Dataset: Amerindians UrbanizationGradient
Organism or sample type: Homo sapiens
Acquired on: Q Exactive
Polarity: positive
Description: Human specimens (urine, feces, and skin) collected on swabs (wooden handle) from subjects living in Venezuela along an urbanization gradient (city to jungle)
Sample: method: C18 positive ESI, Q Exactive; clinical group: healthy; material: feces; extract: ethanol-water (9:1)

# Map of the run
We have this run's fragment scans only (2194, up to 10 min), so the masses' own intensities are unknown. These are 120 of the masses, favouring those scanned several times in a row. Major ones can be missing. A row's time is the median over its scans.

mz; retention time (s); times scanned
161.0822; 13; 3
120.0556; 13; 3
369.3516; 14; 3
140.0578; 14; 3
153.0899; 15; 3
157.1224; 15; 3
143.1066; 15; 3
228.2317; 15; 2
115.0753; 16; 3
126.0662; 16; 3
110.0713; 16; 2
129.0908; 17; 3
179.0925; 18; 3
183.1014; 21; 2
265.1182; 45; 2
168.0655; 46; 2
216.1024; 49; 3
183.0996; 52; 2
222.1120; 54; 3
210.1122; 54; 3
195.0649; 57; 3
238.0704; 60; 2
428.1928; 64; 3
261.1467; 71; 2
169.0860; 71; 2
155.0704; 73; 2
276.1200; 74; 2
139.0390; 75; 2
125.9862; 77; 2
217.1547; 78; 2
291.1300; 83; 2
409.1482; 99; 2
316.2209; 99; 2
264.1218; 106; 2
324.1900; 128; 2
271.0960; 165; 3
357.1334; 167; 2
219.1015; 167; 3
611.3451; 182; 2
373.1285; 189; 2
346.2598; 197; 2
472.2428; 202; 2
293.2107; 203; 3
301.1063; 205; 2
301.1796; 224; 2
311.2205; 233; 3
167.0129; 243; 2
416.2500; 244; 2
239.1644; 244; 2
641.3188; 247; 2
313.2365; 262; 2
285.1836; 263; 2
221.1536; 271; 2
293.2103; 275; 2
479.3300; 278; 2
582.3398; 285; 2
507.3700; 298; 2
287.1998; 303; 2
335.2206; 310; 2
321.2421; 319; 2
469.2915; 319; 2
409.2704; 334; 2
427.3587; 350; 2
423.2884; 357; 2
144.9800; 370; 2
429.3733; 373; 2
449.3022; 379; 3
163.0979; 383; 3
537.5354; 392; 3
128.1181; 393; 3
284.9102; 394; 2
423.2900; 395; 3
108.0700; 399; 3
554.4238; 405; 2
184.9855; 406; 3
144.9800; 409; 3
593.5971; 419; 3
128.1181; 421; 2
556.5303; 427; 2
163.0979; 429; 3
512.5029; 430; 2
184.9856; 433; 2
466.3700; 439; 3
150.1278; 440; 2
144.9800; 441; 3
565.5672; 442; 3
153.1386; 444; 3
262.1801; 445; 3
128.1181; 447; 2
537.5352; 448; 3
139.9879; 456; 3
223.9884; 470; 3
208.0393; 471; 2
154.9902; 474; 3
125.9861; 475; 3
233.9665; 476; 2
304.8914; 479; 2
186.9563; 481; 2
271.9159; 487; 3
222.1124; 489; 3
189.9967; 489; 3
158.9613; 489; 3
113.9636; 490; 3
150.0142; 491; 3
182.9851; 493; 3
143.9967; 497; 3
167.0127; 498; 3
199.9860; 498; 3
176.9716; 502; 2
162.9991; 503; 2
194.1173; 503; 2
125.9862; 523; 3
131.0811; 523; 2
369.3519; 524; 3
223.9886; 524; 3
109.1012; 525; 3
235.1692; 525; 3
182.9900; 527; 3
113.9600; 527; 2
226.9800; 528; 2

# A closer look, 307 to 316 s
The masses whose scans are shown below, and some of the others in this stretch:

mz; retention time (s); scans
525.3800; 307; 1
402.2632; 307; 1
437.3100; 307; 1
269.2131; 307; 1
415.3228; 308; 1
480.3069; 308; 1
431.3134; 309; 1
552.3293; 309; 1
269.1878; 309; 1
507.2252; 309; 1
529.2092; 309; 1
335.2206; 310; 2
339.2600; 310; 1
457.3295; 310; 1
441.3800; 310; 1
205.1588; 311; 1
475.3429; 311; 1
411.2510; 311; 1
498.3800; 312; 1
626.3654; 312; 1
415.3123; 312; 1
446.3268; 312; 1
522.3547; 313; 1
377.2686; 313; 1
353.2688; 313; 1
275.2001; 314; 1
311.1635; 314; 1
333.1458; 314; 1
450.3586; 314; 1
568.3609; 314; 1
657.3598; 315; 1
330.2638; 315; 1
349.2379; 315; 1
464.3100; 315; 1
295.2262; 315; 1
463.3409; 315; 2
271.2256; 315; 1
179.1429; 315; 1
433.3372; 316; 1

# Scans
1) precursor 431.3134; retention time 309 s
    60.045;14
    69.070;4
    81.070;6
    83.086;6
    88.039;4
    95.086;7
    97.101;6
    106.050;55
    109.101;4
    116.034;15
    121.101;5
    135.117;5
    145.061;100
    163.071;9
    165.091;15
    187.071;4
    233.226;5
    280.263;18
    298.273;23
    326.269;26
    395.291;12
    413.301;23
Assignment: Ion C22H43N2O6+, likely [M+H]+ of C22H42N2O6; structure open. Confidence 0.98. Class: Carboxylic acids and derivatives.
Peak assignments:
- m/z 413.301 C22H41N2O5+
- m/z 395.291 C22H39N2O4+
- m/z 326.269 C19H36NO3+
- m/z 298.273 C18H36NO2+
- m/z 280.263 C18H34NO+
- m/z 233.226 C17H29+
- m/z 187.071 C7H11N2O4+
- m/z 165.091 C10H13O2+
- m/z 163.071 C5H11N2O4+
- m/z 145.061 C5H9N2O3+
- m/z 135.117 C10H15+
- m/z 116.034 C4H6NO3+
- m/z 109.101 C8H13+
- m/z 106.050 C3H8NO3+
- m/z 97.101 C7H13+
- m/z 95.086 C7H11+
- m/z 83.086 C6H11+
- m/z 81.070 C6H9+
- m/z 69.070 C5H9+
- m/z 60.045 C2H6NO+

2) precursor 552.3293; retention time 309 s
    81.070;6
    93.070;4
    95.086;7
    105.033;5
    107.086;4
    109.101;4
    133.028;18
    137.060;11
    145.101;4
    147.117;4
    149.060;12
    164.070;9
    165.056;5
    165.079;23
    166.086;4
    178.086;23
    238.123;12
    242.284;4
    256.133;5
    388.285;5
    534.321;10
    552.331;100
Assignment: Candidate ion formulas, none certain: C26H51NO9P+, score 0.52; C33H46NO6+, score 0.33; C28H46N3O8+, score 0.09. If right, neutral C26H50NO9P, [M+H]+. If C26H51NO9P+: assigned product ions: 534.321 C26H49NO8P+, 388.285 C24H38NO3+, 256.133 C16H18NO2+, 242.284 C16H36N+, 238.123 C16H16NO+, 178.086 C10H12NO2+, 166.086 C9H12NO2+, 164.070 C9H10NO2+, 149.060 C9H9O2+, 147.117 C11H15+, 145.101 C11H13+, 137.060 C8H9O2+, 133.028 C8H5O2+, 109.101 C8H13+, 107.086 C8H11+, 105.033 C7H5O+, 95.086 C7H11+, 93.070 C7H9+, 81.070 C6H9+. Neutral losses: H2O to 534.321.

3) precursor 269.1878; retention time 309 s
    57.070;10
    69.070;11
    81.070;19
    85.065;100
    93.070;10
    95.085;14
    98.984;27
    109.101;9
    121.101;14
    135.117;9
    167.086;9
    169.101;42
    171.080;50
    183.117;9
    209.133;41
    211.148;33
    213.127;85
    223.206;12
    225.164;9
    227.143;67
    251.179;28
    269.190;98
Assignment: Best ion formula, uncertain: C19H25O+. Confidence 0.79.
Peak assignments:
- m/z 269.190 C19H25O+ (precursor)
- m/z 251.179 C19H23+
- m/z 227.143 C16H19O+
- m/z 225.164 C17H21+
- m/z 213.127 C15H17O+
- m/z 211.148 C16H19+
- m/z 209.133 C16H17+
- m/z 183.117 C14H15+
- m/z 171.080 C12H11O+
- m/z 169.101 C13H13+
- m/z 167.086 C13H11+
- m/z 135.117 C10H15+
- m/z 109.101 C8H13+
- m/z 95.085 C7H11+
- m/z 93.070 C7H9+
- m/z 85.065 C5H9O+
- m/z 81.070 C6H9+
- m/z 69.070 C5H9+
- m/z 57.070 C4H9+

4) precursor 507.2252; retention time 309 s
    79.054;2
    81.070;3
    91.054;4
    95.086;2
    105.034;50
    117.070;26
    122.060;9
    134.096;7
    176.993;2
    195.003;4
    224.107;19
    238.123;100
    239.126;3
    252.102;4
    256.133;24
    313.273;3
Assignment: [M+H]+ of Asperphenamate (C32H30N2O4); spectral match. O=C(NC(COC(=O)C(Cc1ccccc1)NC(=O)c1ccccc1)Cc1ccccc1)c1ccccc1.
Peak assignments:
- m/z 256.133 C16H18NO2+
- m/z 252.102 C16H14NO2+
- m/z 238.123 C16H16NO+ (*CC(Cc1ccccc1)NC(=O)c1ccccc1)
- m/z 224.107 C15H14NO+ (*C(Cc1ccccc1)NC(=O)c1ccccc1)
- m/z 134.096 C9H12N+
- m/z 122.060 C7H8NO+ (*NC(=O)c1ccccc1)
- m/z 117.070 C9H9+
- m/z 105.034 C7H5O+ benzoyl
- m/z 91.054 C7H7+ benzyl/tropylium
- m/z 79.054 C6H7+ (*c1ccccc1)

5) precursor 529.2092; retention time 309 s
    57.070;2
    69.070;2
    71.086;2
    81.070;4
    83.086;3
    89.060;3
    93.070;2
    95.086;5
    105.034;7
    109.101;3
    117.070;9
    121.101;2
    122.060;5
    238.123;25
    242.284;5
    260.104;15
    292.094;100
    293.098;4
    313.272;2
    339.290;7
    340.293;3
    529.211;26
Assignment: Elutes with scan 4, and the two masses fit one molecule, C32H30N2O4, as [M+H]+ there and [M+Na]+ here. [M+Na]+ of C32H30N2O4. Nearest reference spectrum Asperphenamate, c1ccccc1CC(NC(=O)c1ccccc1)C(=O)OCC(Cc1ccccc1)NC(=O)c1ccccc1; the fit is partial, so an isomer is as likely.
Peak assignments:
- m/z 529.211 C32H30N2NaO4+ (precursor)
- m/z 292.094 C16H15NNaO3+
- m/z 260.104 C16H15NNaO+
- m/z 238.123 C16H16NO+
- m/z 122.060 C7H8NO+
- m/z 117.070 C9H9+
- m/z 105.034 C7H5O+

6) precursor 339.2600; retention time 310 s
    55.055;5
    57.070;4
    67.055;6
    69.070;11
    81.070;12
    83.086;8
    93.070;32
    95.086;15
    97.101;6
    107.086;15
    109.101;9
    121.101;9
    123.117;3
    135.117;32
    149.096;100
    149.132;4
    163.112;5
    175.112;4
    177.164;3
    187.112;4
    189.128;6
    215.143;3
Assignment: By mass alone: 135.117 C10H15+, 109.101 C8H13+, 107.086 C8H11+, 97.101 C7H13+, 95.086 C7H11+, 93.070 C7H9+, 83.086 C6H11+, 81.070 C6H9+, 69.070 C5H9+, 67.055 C5H7+.

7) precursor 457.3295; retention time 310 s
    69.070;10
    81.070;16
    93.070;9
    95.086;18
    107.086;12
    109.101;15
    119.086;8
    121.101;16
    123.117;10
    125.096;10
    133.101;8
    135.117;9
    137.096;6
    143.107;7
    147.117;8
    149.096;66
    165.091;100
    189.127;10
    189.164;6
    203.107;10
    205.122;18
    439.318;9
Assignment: Best ion formula, uncertain: C29H45O4+. Confidence 0.56.
Ranked candidates for C29H44O4 [M+H]+:
- CC(=CCCC(C)=CCCC1(C)CCc2c(C)c(O)c(C)c(C)c2O1)CCC=C(CO)CO 29%
- CC1CCCC2(C)CCC3(C)C(=CC(=O)C4C5(C)CCC(O)C(C)(C(=O)O)C5CCC43C)C12 10%
- none of these 61%
Peak assignments:
- m/z 439.318 C29H43O3+
- m/z 205.122 C13H17O2+
- m/z 203.107 C13H15O2+
- m/z 189.164 C14H21+
- m/z 189.127 C13H17O+
- m/z 165.091 C10H13O2+
- m/z 149.096 C10H13O+
- m/z 147.117 C11H15+
- m/z 143.107 C8H15O2+
- m/z 137.096 C9H13O+
- m/z 135.117 C10H15+
- m/z 133.101 C10H13+
- m/z 125.096 C8H13O+
- m/z 123.117 C9H15+
- m/z 119.086 C9H11+
- m/z 109.101 C8H13+
- m/z 107.086 C8H11+
- m/z 95.086 C7H11+
- m/z 93.070 C7H9+
- m/z 81.070 C6H9+
- m/z 69.070 C5H9+

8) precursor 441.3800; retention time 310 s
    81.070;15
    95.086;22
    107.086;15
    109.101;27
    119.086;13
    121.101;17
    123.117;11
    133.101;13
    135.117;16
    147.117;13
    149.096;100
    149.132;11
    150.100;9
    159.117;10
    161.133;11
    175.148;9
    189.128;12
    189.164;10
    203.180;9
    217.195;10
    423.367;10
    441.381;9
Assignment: Level 4: C24H48N4O3 | [M+H]+.
Peak assignments:
- m/z 441.381 C24H49N4O3+ (precursor)
- m/z 423.367 C24H47N4O2+
- m/z 217.195 C16H25+
- m/z 203.180 C15H23+
- m/z 189.164 C14H21+
- m/z 189.128 C13H17O+
- m/z 175.148 C13H19+
- m/z 161.133 C12H17+
- m/z 159.117 C12H15+
- m/z 149.132 C11H17+
- m/z 149.096 C10H13O+
- m/z 147.117 C11H15+
- m/z 135.117 C10H15+
- m/z 133.101 C10H13+
- m/z 123.117 C9H15+
- m/z 119.086 C9H11+
- m/z 109.101 C8H13+
- m/z 107.086 C8H11+
- m/z 95.086 C7H11+
- m/z 81.070 C6H9+

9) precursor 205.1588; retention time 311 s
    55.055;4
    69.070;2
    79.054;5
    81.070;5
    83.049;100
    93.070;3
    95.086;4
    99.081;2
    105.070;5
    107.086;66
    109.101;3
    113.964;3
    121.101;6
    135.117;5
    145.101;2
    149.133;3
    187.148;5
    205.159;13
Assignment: Composition C14H21O+; not identified further. Possibly formed in the source. Confidence 1.00.
Peak assignments:
- m/z 205.159 C14H21O+ (precursor)
- m/z 187.148 C14H19+
- m/z 135.117 C10H15+
- m/z 107.086 C8H11+
- m/z 105.070 C8H9+
- m/z 83.049 C5H7O+
- m/z 81.070 C6H9+
- m/z 79.054 C6H7+

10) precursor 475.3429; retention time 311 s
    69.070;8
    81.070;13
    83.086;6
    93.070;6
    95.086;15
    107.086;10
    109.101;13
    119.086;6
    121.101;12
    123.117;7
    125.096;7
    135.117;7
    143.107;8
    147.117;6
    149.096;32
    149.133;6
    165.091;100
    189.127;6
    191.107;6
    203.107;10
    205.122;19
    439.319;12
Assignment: Ion C29H47O5+, likely [M+H]+ of C29H46O5; structure open. Confidence 0.82. Class: Prenol lipids.
Peak assignments:
- m/z 439.319 C29H43O3+
- m/z 205.122 C13H17O2+
- m/z 203.107 C13H15O2+
- m/z 191.107 C12H15O2+
- m/z 189.127 C13H17O+
- m/z 165.091 C10H13O2+
- m/z 149.133 C11H17+
- m/z 149.096 C10H13O+
- m/z 147.117 C11H15+
- m/z 143.107 C8H15O2+
- m/z 135.117 C10H15+
- m/z 125.096 C8H13O+
- m/z 123.117 C9H15+
- m/z 119.086 C9H11+
- m/z 109.101 C8H13+
- m/z 107.086 C8H11+
- m/z 95.086 C7H11+
- m/z 93.070 C7H9+
- m/z 83.086 C6H11+
- m/z 81.070 C6H9+
- m/z 69.070 C5H9+

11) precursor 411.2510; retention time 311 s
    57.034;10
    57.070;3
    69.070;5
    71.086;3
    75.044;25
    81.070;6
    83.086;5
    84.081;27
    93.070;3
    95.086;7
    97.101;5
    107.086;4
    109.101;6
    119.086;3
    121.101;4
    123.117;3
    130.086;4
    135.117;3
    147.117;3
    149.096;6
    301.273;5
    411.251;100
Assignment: By mass alone: 147.117 C11H15+, 135.117 C10H15+, 123.117 C9H15+, 119.086 C9H11+, 109.101 C8H13+, 107.086 C8H11+, 97.101 C7H13+, 95.086 C7H11+, 93.070 C7H9+, 84.081 C5H10N+, 83.086 C6H11+, 81.070 C6H9+, 75.044 C3H7O2+, 71.086 C5H11+, 69.070 C5H9+, 57.070 C4H9+, 57.034 C3H5O+. Often a marker: 84.081 (lysine or pipecolate immonium); isomers are possible.

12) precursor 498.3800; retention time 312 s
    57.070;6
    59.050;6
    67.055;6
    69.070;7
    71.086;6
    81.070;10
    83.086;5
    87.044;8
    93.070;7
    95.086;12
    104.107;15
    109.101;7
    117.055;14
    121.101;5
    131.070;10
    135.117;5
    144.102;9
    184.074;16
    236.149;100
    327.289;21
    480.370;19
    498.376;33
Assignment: Level 3: LDGTS 18:2 | C28H51NO6 | [M+H]+.
Peak assignments:
- m/z 498.376 C28H52NO6+ (precursor)
- m/z 480.370 C28H50NO5+
- m/z 327.289 C20H39O3+
- m/z 236.149 C10H22NO5+
- m/z 144.102 C7H14NO2+
- m/z 135.117 C10H15+
- m/z 131.070 C6H11O3+
- m/z 117.055 C5H9O3+
- m/z 109.101 C8H13+
- m/z 95.086 C7H11+
- m/z 93.070 C7H9+
- m/z 87.044 C4H7O2+
- m/z 83.086 C6H11+
- m/z 81.070 C6H9+
- m/z 71.086 C5H11+
- m/z 69.070 C5H9+
- m/z 67.055 C5H7+
- m/z 59.050 C3H7O+
- m/z 57.070 C4H9+

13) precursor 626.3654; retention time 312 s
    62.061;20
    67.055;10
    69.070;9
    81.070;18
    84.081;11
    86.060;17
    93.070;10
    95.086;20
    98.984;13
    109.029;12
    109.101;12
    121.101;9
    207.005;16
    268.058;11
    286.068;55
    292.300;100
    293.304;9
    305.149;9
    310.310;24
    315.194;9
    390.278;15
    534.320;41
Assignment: Best ion formula, uncertain: C29H57NO11P+. Confidence 0.57.
Peak assignments:
- m/z 534.320 C26H49NO8P+
- m/z 390.278 C20H41NO4P+
- m/z 310.310 C20H40NO+
- m/z 292.300 C20H38N+
- m/z 286.068 C8H17NO8P+
- m/z 268.058 C8H15NO7P+
- m/z 207.005 C6H8O6P+
- m/z 109.101 C8H13+
- m/z 109.029 C6H5O2+
- m/z 98.984 H4O4P+
- m/z 95.086 C7H11+
- m/z 93.070 C7H9+
- m/z 86.060 C4H8NO+
- m/z 84.081 C5H10N+
- m/z 81.070 C6H9+
- m/z 69.070 C5H9+
- m/z 67.055 C5H7+
- m/z 62.061 C2H8NO+

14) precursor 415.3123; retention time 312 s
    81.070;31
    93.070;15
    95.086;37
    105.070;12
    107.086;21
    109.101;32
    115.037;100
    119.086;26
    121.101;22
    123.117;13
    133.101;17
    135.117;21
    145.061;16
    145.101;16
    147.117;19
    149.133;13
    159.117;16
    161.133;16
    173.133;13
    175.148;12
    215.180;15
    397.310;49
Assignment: By mass alone: 173.133 C13H17+, 161.133 C12H17+, 159.117 C12H15+, 149.133 C11H17+, 147.117 C11H15+, 145.101 C11H13+, 145.061 C5H9N2O3+, 135.117 C10H15+, 133.101 C10H13+, 123.117 C9H15+, 119.086 C9H11+, 109.101 C8H13+, 107.086 C8H11+, 105.070 C8H9+, 95.086 C7H11+, 93.070 C7H9+, 81.070 C6H9+.

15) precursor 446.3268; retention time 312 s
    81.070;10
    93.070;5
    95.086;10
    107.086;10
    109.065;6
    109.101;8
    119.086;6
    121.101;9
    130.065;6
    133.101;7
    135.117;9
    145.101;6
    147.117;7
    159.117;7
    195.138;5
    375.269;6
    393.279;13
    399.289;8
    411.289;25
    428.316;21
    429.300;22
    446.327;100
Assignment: Composition C27H44NO4+; not identified further. Confidence 1.00.
Peak assignments:
- m/z 446.327 C27H44NO4+ (precursor)
- m/z 429.300 C27H41O4+
- m/z 428.316 C27H42NO3+
- m/z 411.289 C27H39O3+
- m/z 399.289 C26H39O3+
- m/z 393.279 C27H37O2+
- m/z 375.269 C27H35O+
- m/z 195.138 C12H19O2+
- m/z 159.117 C12H15+
- m/z 147.117 C11H15+
- m/z 145.101 C11H13+
- m/z 135.117 C10H15+
- m/z 133.101 C10H13+
- m/z 130.065 C9H8N+
- m/z 119.086 C9H11+
- m/z 109.101 C8H13+
- m/z 109.065 C7H9O+
- m/z 107.086 C8H11+
- m/z 95.086 C7H11+
- m/z 93.070 C7H9+
- m/z 81.070 C6H9+

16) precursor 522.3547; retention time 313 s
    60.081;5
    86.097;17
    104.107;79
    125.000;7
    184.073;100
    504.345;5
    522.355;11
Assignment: Lipid: LPC 18:1 (C26H52NO7P, [M+H]+). The chain is known only by its carbons and double bonds.
Peak assignments:
- m/z 522.355 C26H53NO7P+ (precursor)
- m/z 504.345 C26H51NO6P+
- m/z 184.073 C5H15NO4P+
- m/z 125.000 C2H6O4P+
- m/z 104.107 C5H14NO+
- m/z 86.097 C5H12N+
- m/z 60.081 C3H10N+

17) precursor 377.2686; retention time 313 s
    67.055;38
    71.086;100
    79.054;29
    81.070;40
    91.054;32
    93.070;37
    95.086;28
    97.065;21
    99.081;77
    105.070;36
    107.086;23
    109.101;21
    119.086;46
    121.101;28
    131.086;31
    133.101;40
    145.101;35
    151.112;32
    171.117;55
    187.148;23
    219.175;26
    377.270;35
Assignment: Composition C23H37O4+; not identified further. Confidence 1.00.
Peak assignments:
- m/z 377.270 C23H37O4+ (precursor)
- m/z 219.175 C15H23O+
- m/z 187.148 C14H19+
- m/z 171.117 C13H15+
- m/z 151.112 C10H15O+
- m/z 145.101 C11H13+
- m/z 133.101 C10H13+
- m/z 131.086 C10H11+
- m/z 119.086 C9H11+
- m/z 109.101 C8H13+
- m/z 107.086 C8H11+
- m/z 105.070 C8H9+
- m/z 99.081 C6H11O+
- m/z 97.065 C6H9O+
- m/z 95.086 C7H11+
- m/z 93.070 C7H9+
- m/z 91.054 C7H7+
- m/z 81.070 C6H9+
- m/z 79.054 C6H7+
- m/z 71.086 C5H11+
- m/z 67.055 C5H7+

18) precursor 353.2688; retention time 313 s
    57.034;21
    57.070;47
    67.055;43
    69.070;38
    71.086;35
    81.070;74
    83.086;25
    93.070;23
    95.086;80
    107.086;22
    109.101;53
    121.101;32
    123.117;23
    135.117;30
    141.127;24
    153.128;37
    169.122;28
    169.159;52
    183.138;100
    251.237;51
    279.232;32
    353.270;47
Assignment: Composition C21H37O4+; not identified further. Confidence 1.00.
Peak assignments:
- m/z 353.270 C21H37O4+ (precursor)
- m/z 279.232 C18H31O2+
- m/z 251.237 C17H31O+
- m/z 183.138 C11H19O2+
- m/z 169.159 C11H21O+
- m/z 169.122 C10H17O2+
- m/z 153.128 C10H17O+
- m/z 141.127 C9H17O+
- m/z 135.117 C10H15+
- m/z 123.117 C9H15+
- m/z 109.101 C8H13+
- m/z 107.086 C8H11+
- m/z 95.086 C7H11+
- m/z 93.070 C7H9+
- m/z 83.086 C6H11+
- m/z 81.070 C6H9+
- m/z 71.086 C5H11+
- m/z 69.070 C5H9+
- m/z 67.055 C5H7+
- m/z 57.070 C4H9+
- m/z 57.034 C3H5O+

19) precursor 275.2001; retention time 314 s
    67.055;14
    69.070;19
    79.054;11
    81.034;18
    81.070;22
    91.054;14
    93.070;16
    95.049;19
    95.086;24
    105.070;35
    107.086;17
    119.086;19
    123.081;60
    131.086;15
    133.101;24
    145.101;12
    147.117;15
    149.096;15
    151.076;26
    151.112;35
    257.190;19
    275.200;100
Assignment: Composition C18H27O2+; not identified further. Confidence 1.00.
Peak assignments:
- m/z 275.200 C18H27O2+ (precursor)
- m/z 257.190 C18H25O+
- m/z 151.112 C10H15O+
- m/z 151.076 C9H11O2+
- m/z 149.096 C10H13O+
- m/z 147.117 C11H15+
- m/z 145.101 C11H13+
- m/z 133.101 C10H13+
- m/z 131.086 C10H11+
- m/z 123.081 C8H11O+
- m/z 119.086 C9H11+
- m/z 107.086 C8H11+
- m/z 105.070 C8H9+
- m/z 95.086 C7H11+
- m/z 95.049 C6H7O+
- m/z 93.070 C7H9+
- m/z 91.054 C7H7+
- m/z 81.070 C6H9+
- m/z 81.034 C5H5O+
- m/z 79.054 C6H7+
- m/z 69.070 C5H9+
- m/z 67.055 C5H7+

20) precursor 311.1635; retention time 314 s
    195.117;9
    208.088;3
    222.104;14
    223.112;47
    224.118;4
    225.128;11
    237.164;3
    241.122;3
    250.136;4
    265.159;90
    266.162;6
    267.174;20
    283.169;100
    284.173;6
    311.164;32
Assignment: Composition C20H23O3+; not identified further. Confidence 0.97.
Peak assignments:
- m/z 311.164 C20H23O3+ (precursor)
- m/z 283.169 C19H23O2+
- m/z 267.174 C19H23O+
- m/z 265.159 C19H21O+
- m/z 225.128 C16H17O+
- m/z 223.112 C16H15O+
- m/z 222.104 C16H14O+•
- m/z 195.117 C15H15+

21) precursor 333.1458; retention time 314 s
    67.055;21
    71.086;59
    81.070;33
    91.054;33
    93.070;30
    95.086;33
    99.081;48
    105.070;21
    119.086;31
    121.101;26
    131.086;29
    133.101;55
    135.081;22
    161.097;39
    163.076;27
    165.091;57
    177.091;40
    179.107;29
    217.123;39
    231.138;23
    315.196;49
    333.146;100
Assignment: Best ion formula, uncertain: C17H21N2O5+. This spectrum alone may not be enough to confirm it. Confidence 0.52.
Peak assignments:
- m/z 333.146 C17H21N2O5+ (precursor)
- m/z 231.138 C15H19O2+
- m/z 217.123 C14H17O2+
- m/z 179.107 C11H15O2+
- m/z 177.091 C11H13O2+
- m/z 165.091 C10H13O2+
- m/z 163.076 C10H11O2+
- m/z 161.097 C11H13O+
- m/z 135.081 C9H11O+
- m/z 133.101 C10H13+
- m/z 131.086 C10H11+
- m/z 119.086 C9H11+
- m/z 105.070 C8H9+
- m/z 99.081 C6H11O+
- m/z 95.086 C7H11+
- m/z 93.070 C7H9+
- m/z 91.054 C7H7+
- m/z 81.070 C6H9+
- m/z 71.086 C5H11+
- m/z 67.055 C5H7+

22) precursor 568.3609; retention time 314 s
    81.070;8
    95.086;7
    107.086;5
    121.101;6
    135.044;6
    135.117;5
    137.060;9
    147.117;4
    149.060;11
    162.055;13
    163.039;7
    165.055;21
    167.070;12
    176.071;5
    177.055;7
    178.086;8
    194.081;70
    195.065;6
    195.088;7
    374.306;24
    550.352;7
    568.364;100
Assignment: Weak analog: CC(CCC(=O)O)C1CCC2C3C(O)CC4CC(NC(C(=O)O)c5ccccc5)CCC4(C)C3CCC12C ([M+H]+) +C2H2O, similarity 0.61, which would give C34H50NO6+. Candidate ion formulas, none certain: C27H55NO9P+, score 0.73; C34H50NO6+, score 0.24. If right, neutral C27H54NO9P, [M+H]+. If C27H55NO9P+: assigned ions: 550.352 C27H53NO8P+, 374.306 C24H40NO2+, 195.065 C10H11O4+, 194.081 C10H12NO3+, 178.086 C10H12NO2+, 177.055 C10H9O3+, 176.071 C10H10NO2+, 167.070 C9H11O3+, 165.055 C9H9O3+, 163.039 C9H7O3+, 162.055 C9H8NO2+, 149.060 C9H9O2+, 147.117 C11H15+, 137.060 C8H9O2+, 135.117 C10H15+, 135.044 C8H7O2+, 107.086 C8H11+, 95.086 C7H11+, 81.070 C6H9+. Neutral losses: H2O to 550.352.

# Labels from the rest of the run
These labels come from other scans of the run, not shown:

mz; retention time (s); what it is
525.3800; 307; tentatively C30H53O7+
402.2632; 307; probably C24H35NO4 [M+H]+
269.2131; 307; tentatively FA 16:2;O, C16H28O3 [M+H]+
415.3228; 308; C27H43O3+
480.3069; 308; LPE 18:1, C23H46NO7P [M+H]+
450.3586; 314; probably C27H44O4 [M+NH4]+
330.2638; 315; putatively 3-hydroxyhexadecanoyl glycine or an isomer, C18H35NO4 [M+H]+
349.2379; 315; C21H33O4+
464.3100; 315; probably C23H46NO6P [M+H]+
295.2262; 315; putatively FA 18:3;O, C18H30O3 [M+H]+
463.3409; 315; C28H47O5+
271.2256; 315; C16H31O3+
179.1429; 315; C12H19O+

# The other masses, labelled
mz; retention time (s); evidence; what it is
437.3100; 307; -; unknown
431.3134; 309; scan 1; probably C22H42N2O6 [M+H]+
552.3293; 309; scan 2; unknown
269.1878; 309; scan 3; tentatively C19H25O+
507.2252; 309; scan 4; putatively Asperphenamate, C32H30N2O4 [M+H]+
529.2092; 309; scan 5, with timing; probably [M+Na]+ of the molecule that gives 507.2252 (putatively Asperphenamate)
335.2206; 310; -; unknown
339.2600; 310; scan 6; unknown
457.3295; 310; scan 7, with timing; probably [M+H-H2O]+ of the molecule that gives 475.3429 (C29H46O5)
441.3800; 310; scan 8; probably C24H48N4O3 [M+H]+
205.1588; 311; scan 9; C14H21O+
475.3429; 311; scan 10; probably C29H46O5 [M+H]+
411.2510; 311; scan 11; unknown
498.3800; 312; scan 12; LDGTS 18:2, C28H51NO6 [M+H]+
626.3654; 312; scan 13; tentatively C29H57NO11P+
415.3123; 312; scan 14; unknown
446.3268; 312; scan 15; C27H44NO4+
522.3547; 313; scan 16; LPC 18:1, C26H52NO7P [M+H]+
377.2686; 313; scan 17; C23H37O4+
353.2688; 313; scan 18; C21H37O4+
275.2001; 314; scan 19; C18H27O2+
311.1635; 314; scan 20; C20H23O3+
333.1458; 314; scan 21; tentatively C17H21N2O5+
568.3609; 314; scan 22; unknown
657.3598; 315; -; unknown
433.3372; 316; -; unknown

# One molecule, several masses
- At 309 s, 2 masses probably come from one molecule, putatively Asperphenamate (C32H30N2O4): 507.2252 [M+H]+ and 529.2092 [M+Na]+.
- At 311 s, 2 masses probably come from one molecule, C29H46O5: 475.3429 [M+H]+ and 457.3295 [M+H-H2O]+.